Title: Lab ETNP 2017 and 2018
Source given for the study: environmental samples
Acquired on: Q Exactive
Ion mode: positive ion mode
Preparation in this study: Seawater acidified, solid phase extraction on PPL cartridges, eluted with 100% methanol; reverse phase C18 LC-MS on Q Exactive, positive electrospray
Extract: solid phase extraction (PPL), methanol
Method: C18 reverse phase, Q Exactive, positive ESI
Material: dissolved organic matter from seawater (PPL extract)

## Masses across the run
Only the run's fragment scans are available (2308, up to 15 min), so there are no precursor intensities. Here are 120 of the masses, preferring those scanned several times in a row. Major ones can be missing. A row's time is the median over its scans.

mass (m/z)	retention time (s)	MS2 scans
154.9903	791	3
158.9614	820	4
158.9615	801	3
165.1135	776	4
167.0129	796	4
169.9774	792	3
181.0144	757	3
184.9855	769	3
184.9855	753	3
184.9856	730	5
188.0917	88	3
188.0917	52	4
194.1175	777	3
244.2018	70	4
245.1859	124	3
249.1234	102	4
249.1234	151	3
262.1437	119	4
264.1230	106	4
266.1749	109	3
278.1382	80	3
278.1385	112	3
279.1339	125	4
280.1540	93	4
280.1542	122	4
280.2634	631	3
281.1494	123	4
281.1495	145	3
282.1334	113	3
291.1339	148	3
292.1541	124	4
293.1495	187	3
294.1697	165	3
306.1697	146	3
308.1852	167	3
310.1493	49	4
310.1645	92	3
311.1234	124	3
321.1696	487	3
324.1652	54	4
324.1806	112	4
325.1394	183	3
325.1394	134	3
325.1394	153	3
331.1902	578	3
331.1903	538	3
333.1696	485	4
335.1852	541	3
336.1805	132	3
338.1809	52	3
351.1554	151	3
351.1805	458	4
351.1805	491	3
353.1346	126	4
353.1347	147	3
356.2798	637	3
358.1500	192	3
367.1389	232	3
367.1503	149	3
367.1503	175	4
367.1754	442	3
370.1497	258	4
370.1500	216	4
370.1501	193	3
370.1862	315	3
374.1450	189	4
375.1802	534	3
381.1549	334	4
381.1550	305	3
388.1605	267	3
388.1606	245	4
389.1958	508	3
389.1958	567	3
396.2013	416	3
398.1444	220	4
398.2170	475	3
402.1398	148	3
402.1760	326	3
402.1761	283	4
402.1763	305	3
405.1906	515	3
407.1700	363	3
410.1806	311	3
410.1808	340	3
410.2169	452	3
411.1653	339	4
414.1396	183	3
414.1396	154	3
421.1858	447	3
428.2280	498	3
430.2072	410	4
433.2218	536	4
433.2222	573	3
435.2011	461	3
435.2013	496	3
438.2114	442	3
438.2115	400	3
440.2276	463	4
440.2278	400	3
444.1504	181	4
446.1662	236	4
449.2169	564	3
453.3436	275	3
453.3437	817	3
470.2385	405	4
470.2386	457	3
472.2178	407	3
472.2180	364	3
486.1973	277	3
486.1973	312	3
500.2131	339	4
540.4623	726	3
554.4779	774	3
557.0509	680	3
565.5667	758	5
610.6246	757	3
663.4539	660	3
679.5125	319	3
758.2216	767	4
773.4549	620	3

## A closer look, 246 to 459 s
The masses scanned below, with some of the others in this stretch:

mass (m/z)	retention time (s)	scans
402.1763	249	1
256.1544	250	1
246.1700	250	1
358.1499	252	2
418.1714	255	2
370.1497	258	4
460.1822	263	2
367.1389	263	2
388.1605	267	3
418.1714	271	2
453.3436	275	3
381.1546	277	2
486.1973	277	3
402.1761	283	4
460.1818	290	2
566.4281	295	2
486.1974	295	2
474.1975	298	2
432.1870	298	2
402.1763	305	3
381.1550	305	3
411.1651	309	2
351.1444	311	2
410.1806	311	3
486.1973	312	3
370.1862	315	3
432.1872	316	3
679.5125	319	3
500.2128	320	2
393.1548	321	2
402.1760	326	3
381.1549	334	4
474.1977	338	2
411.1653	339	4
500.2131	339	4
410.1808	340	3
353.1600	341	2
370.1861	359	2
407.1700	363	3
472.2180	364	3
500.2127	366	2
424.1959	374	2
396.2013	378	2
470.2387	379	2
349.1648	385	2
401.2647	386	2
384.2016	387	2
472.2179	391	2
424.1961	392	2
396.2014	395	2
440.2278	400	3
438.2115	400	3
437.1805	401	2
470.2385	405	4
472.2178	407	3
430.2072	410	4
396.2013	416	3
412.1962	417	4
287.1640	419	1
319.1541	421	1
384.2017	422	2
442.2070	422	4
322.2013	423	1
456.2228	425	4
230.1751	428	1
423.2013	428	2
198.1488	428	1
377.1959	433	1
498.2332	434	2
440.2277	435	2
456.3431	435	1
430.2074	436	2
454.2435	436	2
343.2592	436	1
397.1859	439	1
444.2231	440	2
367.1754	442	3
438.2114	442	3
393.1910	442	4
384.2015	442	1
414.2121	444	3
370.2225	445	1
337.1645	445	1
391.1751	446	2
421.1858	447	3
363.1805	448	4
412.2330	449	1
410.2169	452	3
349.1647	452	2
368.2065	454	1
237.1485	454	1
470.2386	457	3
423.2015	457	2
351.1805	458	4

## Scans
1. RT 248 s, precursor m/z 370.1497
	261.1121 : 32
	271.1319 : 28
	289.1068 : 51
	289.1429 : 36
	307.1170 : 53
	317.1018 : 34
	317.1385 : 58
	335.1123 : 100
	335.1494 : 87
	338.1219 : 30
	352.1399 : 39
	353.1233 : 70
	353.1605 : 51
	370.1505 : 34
The ion is C17H24NO8+.
Assigned peaks:
  m/z 370.1505 C17H24NO8+ (precursor)
  m/z 353.1233 C17H21O8+ (NH3 lost)
  m/z 352.1399 C17H22NO7+ (H2O lost)
  m/z 335.1123 C17H19O7+ (H2O + NH3 lost)
  m/z 317.1018 C17H17O6+ (2 H2O + NH3 lost)
  m/z 307.1170 C16H19O6+ (CH5NO2 lost)
  m/z 289.1068 C16H17O5+
  m/z 261.1121 C15H17O4+ (C2H7NO4 lost)

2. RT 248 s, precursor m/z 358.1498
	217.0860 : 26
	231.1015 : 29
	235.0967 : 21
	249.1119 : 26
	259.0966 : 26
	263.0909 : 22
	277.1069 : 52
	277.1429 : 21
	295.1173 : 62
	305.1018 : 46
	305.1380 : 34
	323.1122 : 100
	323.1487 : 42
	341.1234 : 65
Likely formula C16H20O8 ([M+NH4]+, ion C16H24NO8+).
Assigned peaks:
  m/z 341.1234 C16H21O8+ (NH3 lost)
  m/z 323.1122 C16H19O7+ (H2O + NH3 lost)
  m/z 305.1018 C16H17O6+ (2 H2O + NH3 lost)
  m/z 295.1173 C15H19O6+ (CH5NO2 lost)
  m/z 277.1069 C15H17O5+
  m/z 263.0909 C14H15O5+
  m/z 259.0966 C15H15O4+
  m/z 249.1119 C14H17O4+ (C2H7NO4 lost)
  m/z 235.0967 C13H15O4+ (C3H9NO4 lost)
  m/z 231.1015 C14H15O3+
  m/z 217.0860 C13H13O3+

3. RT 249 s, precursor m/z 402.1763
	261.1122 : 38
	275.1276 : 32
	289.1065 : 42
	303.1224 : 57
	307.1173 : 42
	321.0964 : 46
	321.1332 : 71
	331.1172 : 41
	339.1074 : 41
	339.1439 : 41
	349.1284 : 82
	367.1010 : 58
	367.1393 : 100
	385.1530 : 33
Likely formula C18H24O9 ([M+NH4]+, ion C18H28NO9+).
Assigned peaks:
  m/z 367.1393 C18H23O8+ (H2O + NH3 lost)
  m/z 349.1284 C18H21O7+ (2 H2O + NH3 lost)
  m/z 339.1439 C17H23O7+ (CH5NO2 lost)
  m/z 339.1074 C16H19O8+
  m/z 331.1172 C18H19O6+
  m/z 321.1332 C17H21O6+
  m/z 321.0964 C16H17O7+
  m/z 307.1173 C16H19O6+
  m/z 303.1224 C17H19O5+
  m/z 289.1065 C16H17O5+
  m/z 275.1276 C16H19O4+
  m/z 261.1122 C15H17O4+

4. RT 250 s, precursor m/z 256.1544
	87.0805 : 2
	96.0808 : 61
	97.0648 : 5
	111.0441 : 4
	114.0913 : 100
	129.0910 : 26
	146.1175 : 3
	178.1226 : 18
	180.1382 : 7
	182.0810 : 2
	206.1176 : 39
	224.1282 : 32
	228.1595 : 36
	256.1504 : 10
The ion is C13H22NO4+. Class: Fatty Acyls.
Assigned peaks:
  m/z 228.1595 C12H22NO3+ (CO lost)
  m/z 224.1282 C12H18NO3+ (CH4O lost)
  m/z 206.1176 C12H16NO2+
  m/z 180.1382 C11H18NO+ (C2H4O3 lost)
  m/z 178.1226 C11H16NO+ (C2H6O3 lost)
  m/z 129.0910 C7H13O2+ (C6H9NO2 lost)
  m/z 114.0913 C6H12NO+ (C7H10O3 lost)
  m/z 97.0648 C6H9O+ (C7H13NO3 lost)
  m/z 96.0808 C6H10N+ (C7H12O4 lost)

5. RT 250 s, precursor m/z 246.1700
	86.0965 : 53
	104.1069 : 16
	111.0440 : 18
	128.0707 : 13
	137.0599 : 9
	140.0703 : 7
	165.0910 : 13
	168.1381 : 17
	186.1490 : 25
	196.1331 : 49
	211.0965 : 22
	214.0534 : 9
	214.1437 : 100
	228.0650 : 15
The ion is C12H24NO4+.
Assigned peaks:
  m/z 214.1437 C11H20NO3+ (CH4O lost)
  m/z 196.1331 C11H18NO2+
  m/z 186.1490 C10H20NO2+ (C2H4O2 lost)
  m/z 168.1381 C10H18NO+ (C2H6O3 lost)
  m/z 165.0910 C10H13O2+
  m/z 128.0707 C6H10NO2+ (C6H14O2 lost)
  m/z 111.0440 C6H7O2+
  m/z 104.1069 C5H14NO+ (C7H10O3 lost)
  m/z 86.0965 C5H12N+ (C7H12O4 lost)

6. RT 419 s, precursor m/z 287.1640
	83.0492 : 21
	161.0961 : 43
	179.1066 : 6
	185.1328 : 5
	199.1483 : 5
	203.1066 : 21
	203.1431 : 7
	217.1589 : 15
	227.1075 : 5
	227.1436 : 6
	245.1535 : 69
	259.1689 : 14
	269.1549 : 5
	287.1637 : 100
The ion is C18H23O3+.
Assigned peaks:
  m/z 287.1637 C18H23O3+ (precursor)
  m/z 259.1689 C17H23O2+ (CO lost)
  m/z 245.1535 C16H21O2+ (C2H2O lost)
  m/z 227.1436 C16H19O+ (C2H4O2 lost)
  m/z 227.1075 C15H15O2+ (C3H8O lost)
  m/z 217.1589 C15H21O+ (C3H2O2 lost)
  m/z 203.1431 C14H19O+ (C4H4O2 lost)
  m/z 203.1066 C13H15O2+ (C5H8O lost)
  m/z 199.1483 C15H19+ (C3H4O3 lost)
  m/z 185.1328 C14H17+ (C4H6O3 lost)
  m/z 179.1066 C11H15O2+ (C7H8O lost)
  m/z 161.0961 C11H13O+ (C7H10O2 lost)
  m/z 83.0492 C5H7O+

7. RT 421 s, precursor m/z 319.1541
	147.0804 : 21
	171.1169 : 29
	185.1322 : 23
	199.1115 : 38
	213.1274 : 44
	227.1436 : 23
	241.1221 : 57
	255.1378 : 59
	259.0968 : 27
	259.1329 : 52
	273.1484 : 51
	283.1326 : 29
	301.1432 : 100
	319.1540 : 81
The ion is C18H23O5+.
Assigned peaks:
  m/z 319.1540 C18H23O5+ (precursor)
  m/z 301.1432 C18H21O4+ (H2O lost)
  m/z 283.1326 C18H19O3+ (2 H2O lost)
  m/z 273.1484 C17H21O3+ (CH2O2 lost)
  m/z 259.1329 C16H19O3+ (C2H4O2 lost)
  m/z 259.0968 C15H15O4+ (C3H8O lost)
  m/z 255.1378 C17H19O2+ (CH2O2 + H2O lost)
  m/z 241.1221 C16H17O2+ (C2H6O3 lost)
  m/z 227.1436 C16H19O+ (C2H4O4 lost)
  m/z 213.1274 C15H17O+ (C3H6O4 lost)
  m/z 199.1115 C14H15O+ (C4H8O4 lost)
  m/z 185.1322 C14H17+ (C4H6O5 lost)
  m/z 171.1169 C13H15+ (C5H8O5 lost)
  m/z 147.0804 C10H11O+ (C8H12O4 lost)

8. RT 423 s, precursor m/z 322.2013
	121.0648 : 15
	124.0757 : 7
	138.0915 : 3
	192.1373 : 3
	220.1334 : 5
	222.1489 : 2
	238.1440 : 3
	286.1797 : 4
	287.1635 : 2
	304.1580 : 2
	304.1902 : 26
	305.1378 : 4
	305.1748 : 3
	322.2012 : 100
The ion is C18H28NO4+.
Assigned peaks:
  m/z 322.2012 C18H28NO4+ (precursor)
  m/z 305.1748 C18H25O4+ (NH3 lost)
  m/z 304.1902 C18H26NO3+ (H2O lost)
  m/z 287.1635 C18H23O3+ (H2O + NH3 lost)
  m/z 286.1797 C18H24NO2+ (2 H2O lost)
  m/z 238.1440 C13H20NO3+ (C5H8O lost)
  m/z 222.1489 C13H20NO2+ (C5H8O2 lost)
  m/z 220.1334 C13H18NO2+ (C5H10O2 lost)
  m/z 192.1373 C12H18NO+ (C6H10O3 lost)
  m/z 138.0915 C8H12NO+ (C10H16O3 lost)
  m/z 124.0757 C7H10NO+ (C11H18O3 lost)
  m/z 121.0648 C8H9O+

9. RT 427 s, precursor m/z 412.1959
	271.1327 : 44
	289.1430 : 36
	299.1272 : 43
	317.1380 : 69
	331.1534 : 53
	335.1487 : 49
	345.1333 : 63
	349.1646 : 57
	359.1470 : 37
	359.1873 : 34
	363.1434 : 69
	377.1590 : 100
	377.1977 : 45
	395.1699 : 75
Likely formula C20H26O8 ([M+NH4]+, ion C20H30NO8+).
Assigned peaks:
  m/z 395.1699 C20H27O8+ (NH3 lost)
  m/z 377.1590 C20H25O7+ (H2O + NH3 lost)
  m/z 363.1434 C19H23O7+
  m/z 349.1646 C19H25O6+ (CH5NO2 lost)
  m/z 345.1333 C19H21O6+
  m/z 335.1487 C18H23O6+ (C2H7NO2 lost)
  m/z 331.1534 C19H23O5+
  m/z 317.1380 C18H21O5+
  m/z 299.1272 C18H19O4+
  m/z 289.1430 C17H21O4+ (C3H9NO4 lost)
  m/z 271.1327 C17H19O3+

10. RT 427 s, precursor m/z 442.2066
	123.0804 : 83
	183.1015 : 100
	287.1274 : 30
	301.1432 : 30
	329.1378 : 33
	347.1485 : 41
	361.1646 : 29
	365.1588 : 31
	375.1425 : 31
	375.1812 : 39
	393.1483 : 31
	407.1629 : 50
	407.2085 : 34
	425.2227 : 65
Likely formula C21H28O9 ([M+NH4]+, ion C21H32NO9+).
Assigned peaks:
  m/z 375.1425 C20H23O7+
  m/z 365.1588 C19H25O7+ (C2H7NO2 lost)
  m/z 361.1646 C20H25O6+
  m/z 347.1485 C19H23O6+
  m/z 329.1378 C19H21O5+
  m/z 301.1432 C18H21O4+
  m/z 183.1015 C10H15O3+
  m/z 123.0804 C8H11O+

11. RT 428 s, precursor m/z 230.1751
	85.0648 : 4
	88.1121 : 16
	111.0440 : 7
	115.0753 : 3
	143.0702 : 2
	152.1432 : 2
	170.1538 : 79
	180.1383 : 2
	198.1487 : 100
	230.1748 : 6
Likely formula C12H23NO3 ([M+H]+, ion C12H24NO3+). Class: Fatty Acyls.
Assigned peaks:
  m/z 230.1748 C12H24NO3+ (precursor)
  m/z 198.1487 C11H20NO2+ (CH4O lost)
  m/z 170.1538 C10H20NO+ (C2H4O2 lost)
  m/z 111.0440 C6H7O2+
  m/z 88.1121 C5H14N+ (C7H10O3 lost)
  m/z 85.0648 C5H9O+ (C7H15NO2 lost)

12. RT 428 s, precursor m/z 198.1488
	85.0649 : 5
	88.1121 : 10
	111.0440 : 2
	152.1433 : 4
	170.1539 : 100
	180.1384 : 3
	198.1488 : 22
The ion is C11H20NO2+. Possibly formed in the source.
Assigned peaks:
  m/z 198.1488 C11H20NO2+ (precursor)
  m/z 170.1539 C10H20NO+ (CO lost)
  m/z 152.1433 C10H18N+ (CH2O2 lost)
  m/z 88.1121 C5H14N+ (C6H6O2 lost)
  m/z 85.0649 C5H9O+ (C6H11NO lost)

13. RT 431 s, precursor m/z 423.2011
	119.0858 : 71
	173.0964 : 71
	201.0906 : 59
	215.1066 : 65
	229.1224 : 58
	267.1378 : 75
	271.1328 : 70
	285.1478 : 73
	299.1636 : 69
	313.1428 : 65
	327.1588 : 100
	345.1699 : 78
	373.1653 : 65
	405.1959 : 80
Likely formula C22H30O8 ([M+H]+, ion C22H31O8+).
Assigned peaks:
  m/z 373.1653 C21H25O6+
  m/z 345.1699 C20H25O5+ (C2H6O3 lost)
  m/z 327.1588 C20H23O4+
  m/z 313.1428 C19H21O4+
  m/z 299.1636 C19H23O3+ (C3H8O5 lost)
  m/z 285.1478 C18H21O3+ (C4H10O5 lost)
  m/z 271.1328 C17H19O3+ (C5H12O5 lost)
  m/z 229.1224 C15H17O2+ (C7H14O6 lost)
  m/z 215.1066 C14H15O2+
  m/z 201.0906 C13H13O2+
  m/z 173.0964 C12H13O+
  m/z 119.0858 C9H11+

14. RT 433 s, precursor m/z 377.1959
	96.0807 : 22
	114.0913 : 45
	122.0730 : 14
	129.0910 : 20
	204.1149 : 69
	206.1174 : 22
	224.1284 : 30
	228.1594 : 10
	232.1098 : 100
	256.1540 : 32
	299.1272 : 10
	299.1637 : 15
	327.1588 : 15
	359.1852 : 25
Likely formula C21H28O6 ([M+H]+, ion C21H29O6+).
Assigned peaks:
  m/z 359.1852 C21H27O5+ (H2O lost)
  m/z 327.1588 C20H23O4+
  m/z 299.1637 C19H23O3+ (C2H6O3 lost)
  m/z 299.1272 C18H19O4+
  m/z 232.1098 C14H16O3+•
  m/z 204.1149 C13H16O2+•
  m/z 129.0910 C7H13O2+
  m/z 122.0730 C8H10O+•

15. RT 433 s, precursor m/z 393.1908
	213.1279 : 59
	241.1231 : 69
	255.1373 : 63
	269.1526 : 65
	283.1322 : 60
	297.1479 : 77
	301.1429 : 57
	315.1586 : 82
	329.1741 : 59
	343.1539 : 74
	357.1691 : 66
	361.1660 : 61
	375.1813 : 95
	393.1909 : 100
Likely formula C21H28O7 ([M+H]+, ion C21H29O7+).
Assigned peaks:
  m/z 393.1909 C21H29O7+ (precursor)
  m/z 375.1813 C21H27O6+ (H2O lost)
  m/z 361.1660 C20H25O6+ (CH4O lost)
  m/z 357.1691 C21H25O5+ (2 H2O lost)
  m/z 343.1539 C20H23O5+
  m/z 329.1741 C20H25O4+ (CH2O2 + H2O lost)
  m/z 315.1586 C19H23O4+ (C2H6O3 lost)
  m/z 301.1429 C18H21O4+ (C3H8O3 lost)
  m/z 297.1479 C19H21O3+
  m/z 283.1322 C18H19O3+
  m/z 269.1526 C18H21O2+ (C3H8O5 lost)
  m/z 255.1373 C17H19O2+ (C4H10O5 lost)
  m/z 241.1231 C16H17O2+ (C5H12O5 lost)
  m/z 213.1279 C15H17O+ (C6H12O6 lost)

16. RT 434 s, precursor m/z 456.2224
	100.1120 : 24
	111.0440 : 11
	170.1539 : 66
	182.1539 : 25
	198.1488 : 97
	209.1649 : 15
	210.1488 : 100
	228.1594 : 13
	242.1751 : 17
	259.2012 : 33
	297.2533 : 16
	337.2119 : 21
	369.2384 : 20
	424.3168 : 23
The ion is C22H34NO9+.
Assigned peaks:
  m/z 242.1751 C13H24NO3+
  m/z 228.1594 C12H22NO3+
  m/z 210.1488 C12H20NO2+
  m/z 198.1488 C11H20NO2+
  m/z 182.1539 C11H20NO+
  m/z 170.1539 C10H20NO+
  m/z 111.0440 C6H7O2+

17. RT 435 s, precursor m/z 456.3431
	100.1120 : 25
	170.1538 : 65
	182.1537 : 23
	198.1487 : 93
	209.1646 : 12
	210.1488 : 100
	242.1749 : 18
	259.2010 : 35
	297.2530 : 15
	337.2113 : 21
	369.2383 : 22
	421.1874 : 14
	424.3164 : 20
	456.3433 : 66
Likely formula C24H45N3O5 ([M+H]+, ion C24H46N3O5+).
Assigned peaks:
  m/z 456.3433 C24H46N3O5+ (precursor)
  m/z 424.3164 C23H42N3O4+ (CH4O lost)
  m/z 369.2383 C19H33N2O5+ (C5H13N lost)
  m/z 297.2530 C17H33N2O2+ (C7H13NO3 lost)
  m/z 259.2010 C13H27N2O3+ (C11H19NO2 lost)
  m/z 242.1749 C13H24NO3+
  m/z 210.1488 C12H20NO2+
  m/z 209.1646 C12H21N2O+
  m/z 198.1487 C11H20NO2+
  m/z 182.1537 C11H20NO+
  m/z 170.1538 C10H20NO+
  m/z 100.1120 C6H14N+

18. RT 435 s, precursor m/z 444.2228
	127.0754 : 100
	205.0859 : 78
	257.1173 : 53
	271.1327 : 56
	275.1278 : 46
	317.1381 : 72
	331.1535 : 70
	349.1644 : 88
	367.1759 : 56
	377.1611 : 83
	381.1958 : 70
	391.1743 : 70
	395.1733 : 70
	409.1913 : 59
Likely formula C21H30O9 ([M+NH4]+, ion C21H34NO9+).
Assigned peaks:
  m/z 391.1743 C21H27O7+ (2 H2O + NH3 lost)
  m/z 377.1611 C20H25O7+
  m/z 367.1759 C19H27O7+ (C2H7NO2 lost)
  m/z 349.1644 C19H25O6+
  m/z 331.1535 C19H23O5+
  m/z 317.1381 C18H21O5+
  m/z 205.0859 C12H13O3+
  m/z 127.0754 C7H11O2+

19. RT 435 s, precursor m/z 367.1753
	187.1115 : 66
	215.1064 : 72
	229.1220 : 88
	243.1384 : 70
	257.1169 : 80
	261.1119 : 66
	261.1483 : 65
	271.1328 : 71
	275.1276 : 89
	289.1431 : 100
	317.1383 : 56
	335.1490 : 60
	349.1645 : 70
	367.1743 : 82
The ion is C19H27O7+.
Assigned peaks:
  m/z 367.1743 C19H27O7+ (precursor)
  m/z 349.1645 C19H25O6+ (H2O lost)
  m/z 335.1490 C18H23O6+ (CH4O lost)
  m/z 317.1383 C18H21O5+
  m/z 289.1431 C17H21O4+ (C2H6O3 lost)
  m/z 275.1276 C16H19O4+ (C3H8O3 lost)
  m/z 271.1328 C17H19O3+
  m/z 261.1483 C16H21O3+ (C3H6O4 lost)
  m/z 261.1119 C15H17O4+ (C4H10O3 lost)
  m/z 257.1169 C16H17O3+
  m/z 243.1384 C16H19O2+ (C3H8O5 lost)
  m/z 229.1220 C15H17O2+ (C4H10O5 lost)
  m/z 215.1064 C14H15O2+ (C5H12O5 lost)
  m/z 187.1115 C13H15O+ (C6H12O6 lost)

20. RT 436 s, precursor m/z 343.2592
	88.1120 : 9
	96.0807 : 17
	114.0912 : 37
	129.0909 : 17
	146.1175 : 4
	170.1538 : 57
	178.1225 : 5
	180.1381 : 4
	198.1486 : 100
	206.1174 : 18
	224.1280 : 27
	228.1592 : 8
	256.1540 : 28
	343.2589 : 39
Likely formula C18H34N2O4 ([M+H]+, ion C18H35N2O4+).
Possible structures for C18H34N2O4 [M+H]+ (probability):
  CCCCCNC(=O)CCCCC(=O)NCCCCCC(=O)OC (in silico), p=0.18
  something else, p=0.82
Assigned peaks:
  m/z 343.2589 C18H35N2O4+ (precursor)
  m/z 256.1540 C13H22NO4+ (C5H13N lost)
  m/z 228.1592 C12H22NO3+ (C6H13NO lost)
  m/z 198.1486 C11H20NO2+ (C7H15NO2 lost)
  m/z 180.1381 C11H18NO+ (C7H17NO3 lost)
  m/z 178.1225 C11H16NO+
  m/z 170.1538 C10H20NO+ (C8H15NO3 lost)
  m/z 146.1175 C7H16NO2+ (C11H19NO2 lost)
  m/z 129.0909 C7H13O2+
  m/z 114.0912 C6H12NO+
  m/z 96.0807 C6H10N+
  m/z 88.1120 C5H14N+

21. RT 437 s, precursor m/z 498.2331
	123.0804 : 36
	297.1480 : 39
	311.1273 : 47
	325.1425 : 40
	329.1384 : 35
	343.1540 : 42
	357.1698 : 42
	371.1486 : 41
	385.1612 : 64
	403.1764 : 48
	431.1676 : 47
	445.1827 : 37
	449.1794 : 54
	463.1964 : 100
Likely formula C24H32O10 ([M+NH4]+, ion C24H36NO10+).
Assigned peaks:
  m/z 463.1964 C24H31O9+ (H2O + NH3 lost)
  m/z 449.1794 C23H29O9+
  m/z 403.1764 C22H27O7+
  m/z 371.1486 C21H23O6+
  m/z 357.1698 C21H25O5+
  m/z 123.0804 C8H11O+

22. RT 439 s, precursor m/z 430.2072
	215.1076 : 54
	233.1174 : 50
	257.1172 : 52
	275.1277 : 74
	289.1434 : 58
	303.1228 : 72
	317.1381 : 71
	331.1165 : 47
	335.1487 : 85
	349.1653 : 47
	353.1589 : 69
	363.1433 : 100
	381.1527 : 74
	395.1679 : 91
Likely formula C20H28O9 ([M+NH4]+, ion C20H32NO9+).
Assigned peaks:
  m/z 363.1433 C19H23O7+
  m/z 353.1589 C18H25O7+ (C2H7NO2 lost)
  m/z 349.1653 C19H25O6+
  m/z 335.1487 C18H23O6+
  m/z 331.1165 C18H19O6+
  m/z 317.1381 C18H21O5+
  m/z 303.1228 C17H19O5+
  m/z 289.1434 C17H21O4+
  m/z 233.1174 C14H17O3+ (C6H15NO6 lost)
  m/z 215.1076 C14H15O2+

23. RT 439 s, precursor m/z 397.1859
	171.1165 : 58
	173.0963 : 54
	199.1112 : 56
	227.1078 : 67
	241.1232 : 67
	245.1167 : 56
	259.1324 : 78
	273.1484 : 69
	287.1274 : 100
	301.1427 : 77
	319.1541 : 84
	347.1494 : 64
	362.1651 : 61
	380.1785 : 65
Likely formula C20H28O8 ([M+H]+, ion C20H29O8+).
Assigned peaks:
  m/z 347.1494 C19H23O6+
  m/z 319.1541 C18H23O5+ (C2H6O3 lost)
  m/z 301.1427 C18H21O4+
  m/z 287.1274 C17H19O4+
  m/z 273.1484 C17H21O3+ (C3H8O5 lost)
  m/z 259.1324 C16H19O3+ (C4H10O5 lost)
  m/z 245.1167 C15H17O3+ (C5H12O5 lost)
  m/z 199.1112 C14H15O+ (C6H14O7 lost)
  m/z 173.0963 C12H13O+
  m/z 171.1165 C13H15+

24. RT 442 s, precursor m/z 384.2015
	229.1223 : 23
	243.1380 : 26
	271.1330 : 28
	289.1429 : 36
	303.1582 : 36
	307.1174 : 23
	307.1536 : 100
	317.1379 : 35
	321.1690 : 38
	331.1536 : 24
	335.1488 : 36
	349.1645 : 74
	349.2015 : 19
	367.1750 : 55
Likely formula C19H26O7 ([M+NH4]+, ion C19H30NO7+).
Assigned peaks:
  m/z 367.1750 C19H27O7+ (NH3 lost)
  m/z 349.1645 C19H25O6+ (H2O + NH3 lost)
  m/z 335.1488 C18H23O6+
  m/z 331.1536 C19H23O5+ (2 H2O + NH3 lost)
  m/z 321.1690 C18H25O5+ (CH5NO2 lost)
  m/z 317.1379 C18H21O5+
  m/z 307.1536 C17H23O5+ (C2H7NO2 lost)
  m/z 307.1174 C16H19O6+
  m/z 303.1582 C18H23O4+
  m/z 289.1429 C17H21O4+
  m/z 271.1330 C17H19O3+
  m/z 243.1380 C16H19O2+

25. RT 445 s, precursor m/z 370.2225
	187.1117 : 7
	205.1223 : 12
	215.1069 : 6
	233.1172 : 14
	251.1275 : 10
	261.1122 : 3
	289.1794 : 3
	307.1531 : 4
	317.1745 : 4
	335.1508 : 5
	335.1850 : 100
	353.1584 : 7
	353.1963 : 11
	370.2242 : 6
Likely formula C19H28O6 ([M+NH4]+, ion C19H32NO6+).
Assigned peaks:
  m/z 370.2242 C19H32NO6+ (precursor)
  m/z 353.1963 C19H29O6+ (NH3 lost)
  m/z 335.1850 C19H27O5+ (H2O + NH3 lost)
  m/z 317.1745 C19H25O4+ (2 H2O + NH3 lost)
  m/z 251.1275 C14H19O4+ (C5H13NO2 lost)
  m/z 205.1223 C13H17O2+ (C6H15NO4 lost)
  m/z 187.1117 C13H15O+

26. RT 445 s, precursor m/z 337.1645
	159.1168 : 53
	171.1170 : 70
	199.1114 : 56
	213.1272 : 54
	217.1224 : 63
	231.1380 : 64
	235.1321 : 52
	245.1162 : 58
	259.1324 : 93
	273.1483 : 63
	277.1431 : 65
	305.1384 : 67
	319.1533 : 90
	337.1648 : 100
The ion is C18H25O6+.
Assigned peaks:
  m/z 337.1648 C18H25O6+ (precursor)
  m/z 319.1533 C18H23O5+ (H2O lost)
  m/z 305.1384 C17H21O5+ (CH4O lost)
  m/z 277.1431 C16H21O4+ (C2H4O2 lost)
  m/z 273.1483 C17H21O3+ (CH2O2 + H2O lost)
  m/z 259.1324 C16H19O3+ (C2H6O3 lost)
  m/z 245.1162 C15H17O3+ (C3H8O3 lost)
  m/z 235.1321 C14H19O3+ (C4H6O3 lost)
  m/z 231.1380 C15H19O2+ (C3H6O4 lost)
  m/z 217.1224 C14H17O2+ (C4H8O4 lost)
  m/z 213.1272 C15H17O+ (C3H8O5 lost)
  m/z 199.1114 C14H15O+ (C4H10O5 lost)
  m/z 171.1170 C13H15+ (C5H10O6 lost)
  m/z 159.1168 C12H15+ (C6H10O6 lost)

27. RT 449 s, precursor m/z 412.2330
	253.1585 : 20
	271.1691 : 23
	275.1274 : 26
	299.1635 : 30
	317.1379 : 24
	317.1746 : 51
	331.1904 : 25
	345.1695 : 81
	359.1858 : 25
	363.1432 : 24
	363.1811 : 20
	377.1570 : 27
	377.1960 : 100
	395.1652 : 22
Likely formula C21H30O7 ([M+NH4]+, ion C21H34NO7+).
Assigned peaks:
  m/z 377.1960 C21H29O6+ (H2O + NH3 lost)
  m/z 363.1811 C20H27O6+
  m/z 359.1858 C21H27O5+ (2 H2O + NH3 lost)
  m/z 345.1695 C20H25O5+
  m/z 331.1904 C20H27O4+
  m/z 317.1746 C19H25O4+
  m/z 317.1379 C18H21O5+
  m/z 299.1635 C19H23O3+
  m/z 271.1691 C18H23O2+
  m/z 253.1585 C18H21O+

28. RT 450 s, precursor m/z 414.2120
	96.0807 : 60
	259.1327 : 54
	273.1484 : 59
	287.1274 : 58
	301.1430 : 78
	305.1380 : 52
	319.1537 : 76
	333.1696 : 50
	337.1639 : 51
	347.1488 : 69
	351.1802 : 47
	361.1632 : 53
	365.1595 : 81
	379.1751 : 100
The ion is C20H32NO8+.
Assigned peaks:
  m/z 379.1751 C20H27O7+ (H2O + NH3 lost)
  m/z 365.1595 C19H25O7+
  m/z 361.1632 C20H25O6+ (2 H2O + NH3 lost)
  m/z 351.1802 C19H27O6+ (CH5NO2 lost)
  m/z 347.1488 C19H23O6+
  m/z 337.1639 C18H25O6+ (C2H7NO2 lost)
  m/z 333.1696 C19H25O5+
  m/z 319.1537 C18H23O5+
  m/z 305.1380 C17H21O5+
  m/z 301.1430 C18H21O4+
  m/z 287.1274 C17H19O4+
  m/z 273.1484 C17H21O3+

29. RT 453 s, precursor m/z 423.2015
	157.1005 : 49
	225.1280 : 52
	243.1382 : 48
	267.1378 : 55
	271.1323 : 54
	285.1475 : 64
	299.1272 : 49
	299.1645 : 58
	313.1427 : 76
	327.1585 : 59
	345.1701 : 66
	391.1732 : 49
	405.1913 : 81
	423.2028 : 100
The ion is C22H31O8+.
Assigned peaks:
  m/z 423.2028 C22H31O8+ (precursor)
  m/z 405.1913 C22H29O7+ (H2O lost)
  m/z 345.1701 C20H25O5+ (C2H6O3 lost)
  m/z 327.1585 C20H23O4+
  m/z 313.1427 C19H21O4+
  m/z 299.1645 C19H23O3+ (C3H8O5 lost)
  m/z 285.1475 C18H21O3+ (C4H10O5 lost)
  m/z 271.1323 C17H19O3+ (C5H12O5 lost)
  m/z 243.1382 C16H19O2+ (C6H12O6 lost)
  m/z 225.1280 C16H17O+ (C6H14O7 lost)
  m/z 157.1005 C12H13+

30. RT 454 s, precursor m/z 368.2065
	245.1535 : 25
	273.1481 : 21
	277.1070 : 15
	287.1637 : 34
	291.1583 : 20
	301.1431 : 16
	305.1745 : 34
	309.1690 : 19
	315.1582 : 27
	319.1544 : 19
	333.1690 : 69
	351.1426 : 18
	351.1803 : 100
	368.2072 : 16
Likely formula C19H26O6 ([M+NH4]+, ion C19H30NO6+).
Assigned peaks:
  m/z 368.2072 C19H30NO6+ (precursor)
  m/z 351.1803 C19H27O6+ (NH3 lost)
  m/z 333.1690 C19H25O5+ (H2O + NH3 lost)
  m/z 319.1544 C18H23O5+
  m/z 315.1582 C19H23O4+ (2 H2O + NH3 lost)
  m/z 309.1690 C17H25O5+ (C2H5NO lost)
  m/z 305.1745 C18H25O4+ (CH5NO2 lost)
  m/z 301.1431 C18H21O4+
  m/z 291.1583 C17H23O4+ (C2H7NO2 lost)
  m/z 287.1637 C18H23O3+
  m/z 273.1481 C17H21O3+
  m/z 245.1535 C16H21O2+ (C3H9NO4 lost)

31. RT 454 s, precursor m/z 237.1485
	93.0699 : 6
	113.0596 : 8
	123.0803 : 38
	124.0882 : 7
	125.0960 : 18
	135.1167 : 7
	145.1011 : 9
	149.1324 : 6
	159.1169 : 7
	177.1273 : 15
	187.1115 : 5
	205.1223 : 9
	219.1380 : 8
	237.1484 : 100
The ion is C14H21O3+.
Assigned peaks:
  m/z 237.1484 C14H21O3+ (precursor)
  m/z 219.1380 C14H19O2+ (H2O lost)
  m/z 205.1223 C13H17O2+ (CH4O lost)
  m/z 187.1115 C13H15O+
  m/z 177.1273 C12H17O+ (C2H4O2 lost)
  m/z 159.1169 C12H15+ (C2H6O3 lost)
  m/z 149.1324 C11H17+ (C3H4O3 lost)
  m/z 145.1011 C11H13+ (C3H8O3 lost)
  m/z 135.1167 C10H15+ (C4H6O3 lost)
  m/z 125.0960 C8H13O+ (C6H8O2 lost)
  m/z 123.0803 C8H11O+ (C6H10O2 lost)
  m/z 113.0596 C6H9O2+ (C8H12O lost)
  m/z 93.0699 C7H9+ (C7H12O3 lost)

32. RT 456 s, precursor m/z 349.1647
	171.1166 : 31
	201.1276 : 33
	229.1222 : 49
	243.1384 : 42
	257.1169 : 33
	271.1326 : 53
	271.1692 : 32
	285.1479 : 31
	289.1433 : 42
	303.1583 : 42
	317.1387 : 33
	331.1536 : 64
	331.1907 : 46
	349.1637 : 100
The ion is C19H25O6+.
Assigned peaks:
  m/z 349.1637 C19H25O6+ (precursor)
  m/z 331.1536 C19H23O5+ (H2O lost)
  m/z 317.1387 C18H21O5+ (CH4O lost)
  m/z 303.1583 C18H23O4+ (CH2O2 lost)
  m/z 289.1433 C17H21O4+ (C2H4O2 lost)
  m/z 285.1479 C18H21O3+ (CH2O2 + H2O lost)
  m/z 271.1692 C18H23O2+ (CH2O4 lost)
  m/z 271.1326 C17H19O3+ (C2H6O3 lost)
  m/z 257.1169 C16H17O3+ (C3H8O3 lost)
  m/z 243.1384 C16H19O2+ (C3H6O4 lost)
  m/z 229.1222 C15H17O2+ (C4H8O4 lost)
  m/z 201.1276 C14H17O+ (C5H8O5 lost)
  m/z 171.1166 C13H15+ (C6H10O6 lost)

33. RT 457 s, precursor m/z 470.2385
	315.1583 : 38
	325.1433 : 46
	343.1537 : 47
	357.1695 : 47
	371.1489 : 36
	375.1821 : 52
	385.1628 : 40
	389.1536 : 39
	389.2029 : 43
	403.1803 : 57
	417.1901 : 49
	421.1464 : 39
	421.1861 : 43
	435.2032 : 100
The ion is C23H36NO9+.
Assigned peaks:
  m/z 435.2032 C23H31O8+ (H2O + NH3 lost)
  m/z 421.1861 C22H29O8+
  m/z 417.1901 C23H29O7+ (2 H2O + NH3 lost)
  m/z 389.2029 C18H31NO8+•
  m/z 371.1489 C21H23O6+
  m/z 357.1695 C21H25O5+
  m/z 343.1537 C20H23O5+
  m/z 325.1433 C20H21O4+

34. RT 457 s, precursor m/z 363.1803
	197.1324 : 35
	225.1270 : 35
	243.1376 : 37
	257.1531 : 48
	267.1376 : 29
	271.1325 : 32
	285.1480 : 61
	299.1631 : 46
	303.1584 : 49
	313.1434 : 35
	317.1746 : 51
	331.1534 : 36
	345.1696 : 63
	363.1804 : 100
The ion is C20H27O6+.
Assigned peaks:
  m/z 363.1804 C20H27O6+ (precursor)
  m/z 345.1696 C20H25O5+ (H2O lost)
  m/z 331.1534 C19H23O5+ (CH4O lost)
  m/z 317.1746 C19H25O4+ (CH2O2 lost)
  m/z 313.1434 C19H21O4+
  m/z 303.1584 C18H23O4+ (C2H4O2 lost)
  m/z 299.1631 C19H23O3+ (CH2O2 + H2O lost)
  m/z 285.1480 C18H21O3+ (C2H6O3 lost)
  m/z 271.1325 C17H19O3+ (C3H8O3 lost)
  m/z 267.1376 C18H19O2+
  m/z 257.1531 C17H21O2+ (C3H6O4 lost)
  m/z 243.1376 C16H19O2+ (C4H8O4 lost)
  m/z 225.1270 C16H17O+ (C4H10O5 lost)
  m/z 197.1324 C15H17+ (C5H10O6 lost)

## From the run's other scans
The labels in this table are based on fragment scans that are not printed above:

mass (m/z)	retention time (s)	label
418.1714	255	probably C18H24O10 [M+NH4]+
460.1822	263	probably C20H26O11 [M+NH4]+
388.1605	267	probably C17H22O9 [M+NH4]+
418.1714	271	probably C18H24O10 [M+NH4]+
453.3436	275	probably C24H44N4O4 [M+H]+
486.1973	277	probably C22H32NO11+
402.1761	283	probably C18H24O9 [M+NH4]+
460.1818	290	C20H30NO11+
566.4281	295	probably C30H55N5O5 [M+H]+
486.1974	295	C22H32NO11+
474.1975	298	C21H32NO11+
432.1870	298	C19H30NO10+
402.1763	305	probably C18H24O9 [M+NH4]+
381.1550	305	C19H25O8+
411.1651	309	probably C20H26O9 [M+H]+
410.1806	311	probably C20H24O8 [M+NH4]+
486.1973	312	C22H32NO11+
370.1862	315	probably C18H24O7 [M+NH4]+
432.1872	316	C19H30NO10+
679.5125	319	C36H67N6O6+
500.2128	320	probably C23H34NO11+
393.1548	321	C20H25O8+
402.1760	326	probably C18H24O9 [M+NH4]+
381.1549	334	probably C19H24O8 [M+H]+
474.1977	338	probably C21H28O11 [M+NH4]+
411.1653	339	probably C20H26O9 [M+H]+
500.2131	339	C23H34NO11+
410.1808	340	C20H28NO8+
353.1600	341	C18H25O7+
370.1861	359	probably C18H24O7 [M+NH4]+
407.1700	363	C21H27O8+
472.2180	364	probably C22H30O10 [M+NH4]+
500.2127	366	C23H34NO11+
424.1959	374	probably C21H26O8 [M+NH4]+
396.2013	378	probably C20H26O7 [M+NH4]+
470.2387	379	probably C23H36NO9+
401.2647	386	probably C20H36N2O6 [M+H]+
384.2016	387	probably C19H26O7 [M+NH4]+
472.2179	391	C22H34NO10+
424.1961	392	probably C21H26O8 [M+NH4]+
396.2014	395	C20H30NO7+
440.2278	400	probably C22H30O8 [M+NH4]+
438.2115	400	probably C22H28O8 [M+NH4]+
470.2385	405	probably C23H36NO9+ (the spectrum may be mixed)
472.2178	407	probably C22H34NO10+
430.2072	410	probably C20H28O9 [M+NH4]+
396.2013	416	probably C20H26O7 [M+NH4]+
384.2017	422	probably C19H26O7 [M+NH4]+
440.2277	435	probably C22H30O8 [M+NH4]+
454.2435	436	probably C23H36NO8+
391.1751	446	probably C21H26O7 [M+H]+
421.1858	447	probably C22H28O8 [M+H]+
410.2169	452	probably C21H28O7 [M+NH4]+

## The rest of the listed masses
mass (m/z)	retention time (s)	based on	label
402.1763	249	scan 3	probably C18H24O9 [M+NH4]+
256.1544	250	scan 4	C13H22NO4+
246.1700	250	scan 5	C12H24NO4+
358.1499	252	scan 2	probably C16H20O8 [M+NH4]+
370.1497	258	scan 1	C17H24NO8+
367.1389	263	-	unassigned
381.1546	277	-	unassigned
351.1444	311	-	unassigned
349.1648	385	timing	probably [M+H-H2O]+ of the molecule that gives 384.2016 (C19H26O7)
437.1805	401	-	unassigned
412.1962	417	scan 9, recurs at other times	probably C20H26O8 [M+NH4]+ (perhaps background, or a peak's tail)
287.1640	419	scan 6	C18H23O3+
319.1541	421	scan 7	C18H23O5+
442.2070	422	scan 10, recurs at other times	probably C21H28O9 [M+NH4]+ (perhaps background, or a peak's tail)
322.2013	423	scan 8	C18H28NO4+
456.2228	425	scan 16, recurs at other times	C22H34NO9+ (perhaps background, or a peak's tail)
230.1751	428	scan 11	probably C12H23NO3 [M+H]+
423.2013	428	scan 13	probably C22H30O8 [M+H]+
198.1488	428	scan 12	C11H20NO2+
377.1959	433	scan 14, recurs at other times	probably C21H28O6 [M+H]+ (perhaps background, or a peak's tail)
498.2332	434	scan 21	probably C24H32O10 [M+NH4]+
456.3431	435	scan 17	probably C24H45N3O5 [M+H]+
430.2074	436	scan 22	probably C20H28O9 [M+NH4]+
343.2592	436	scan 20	probably C18H34N2O4 [M+H]+
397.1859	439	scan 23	probably C20H28O8 [M+H]+
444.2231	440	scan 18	probably C21H30O9 [M+NH4]+
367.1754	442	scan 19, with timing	probably [M+H]+ of the molecule that gives 384.2015 (C19H26O7)
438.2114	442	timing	probably [M+NH4]+ of the molecule that gives 421.1858 (C22H28O8)
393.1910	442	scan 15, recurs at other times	probably C21H28O7 [M+H]+ (perhaps background, or a peak's tail)
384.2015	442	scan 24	probably C19H26O7 [M+NH4]+
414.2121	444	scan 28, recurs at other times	C20H32NO8+ (perhaps background, or a peak's tail)
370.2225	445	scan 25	probably C19H28O6 [M+NH4]+
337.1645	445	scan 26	C18H25O6+
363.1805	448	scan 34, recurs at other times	C20H27O6+ (perhaps background, or a peak's tail)
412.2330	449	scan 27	probably C21H30O7 [M+NH4]+
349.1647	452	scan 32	C19H25O6+
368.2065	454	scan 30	probably C19H26O6 [M+NH4]+
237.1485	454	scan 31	C14H21O3+
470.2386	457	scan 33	C23H36NO9+
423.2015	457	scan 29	C22H31O8+
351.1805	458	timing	probably [M+H]+ of the molecule that gives 368.2065 (C19H26O6)

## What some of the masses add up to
- At 387 s, 2 masses probably come from one molecule, C19H26O7: 384.2016 [M+NH4]+ and 349.1648 [M+H-H2O]+.
- At 442 s, 2 masses probably come from one molecule, C19H26O7: 384.2015 [M+NH4]+ and 367.1754 [M+H]+.
- At 447 s, 2 masses probably come from one molecule, C22H28O8: 421.1858 [M+H]+ and 438.2114 [M+NH4]+.
- At 454 s, 2 masses probably come from one molecule, C19H26O6: 368.2065 [M+NH4]+ and 351.1805 [M+H]+.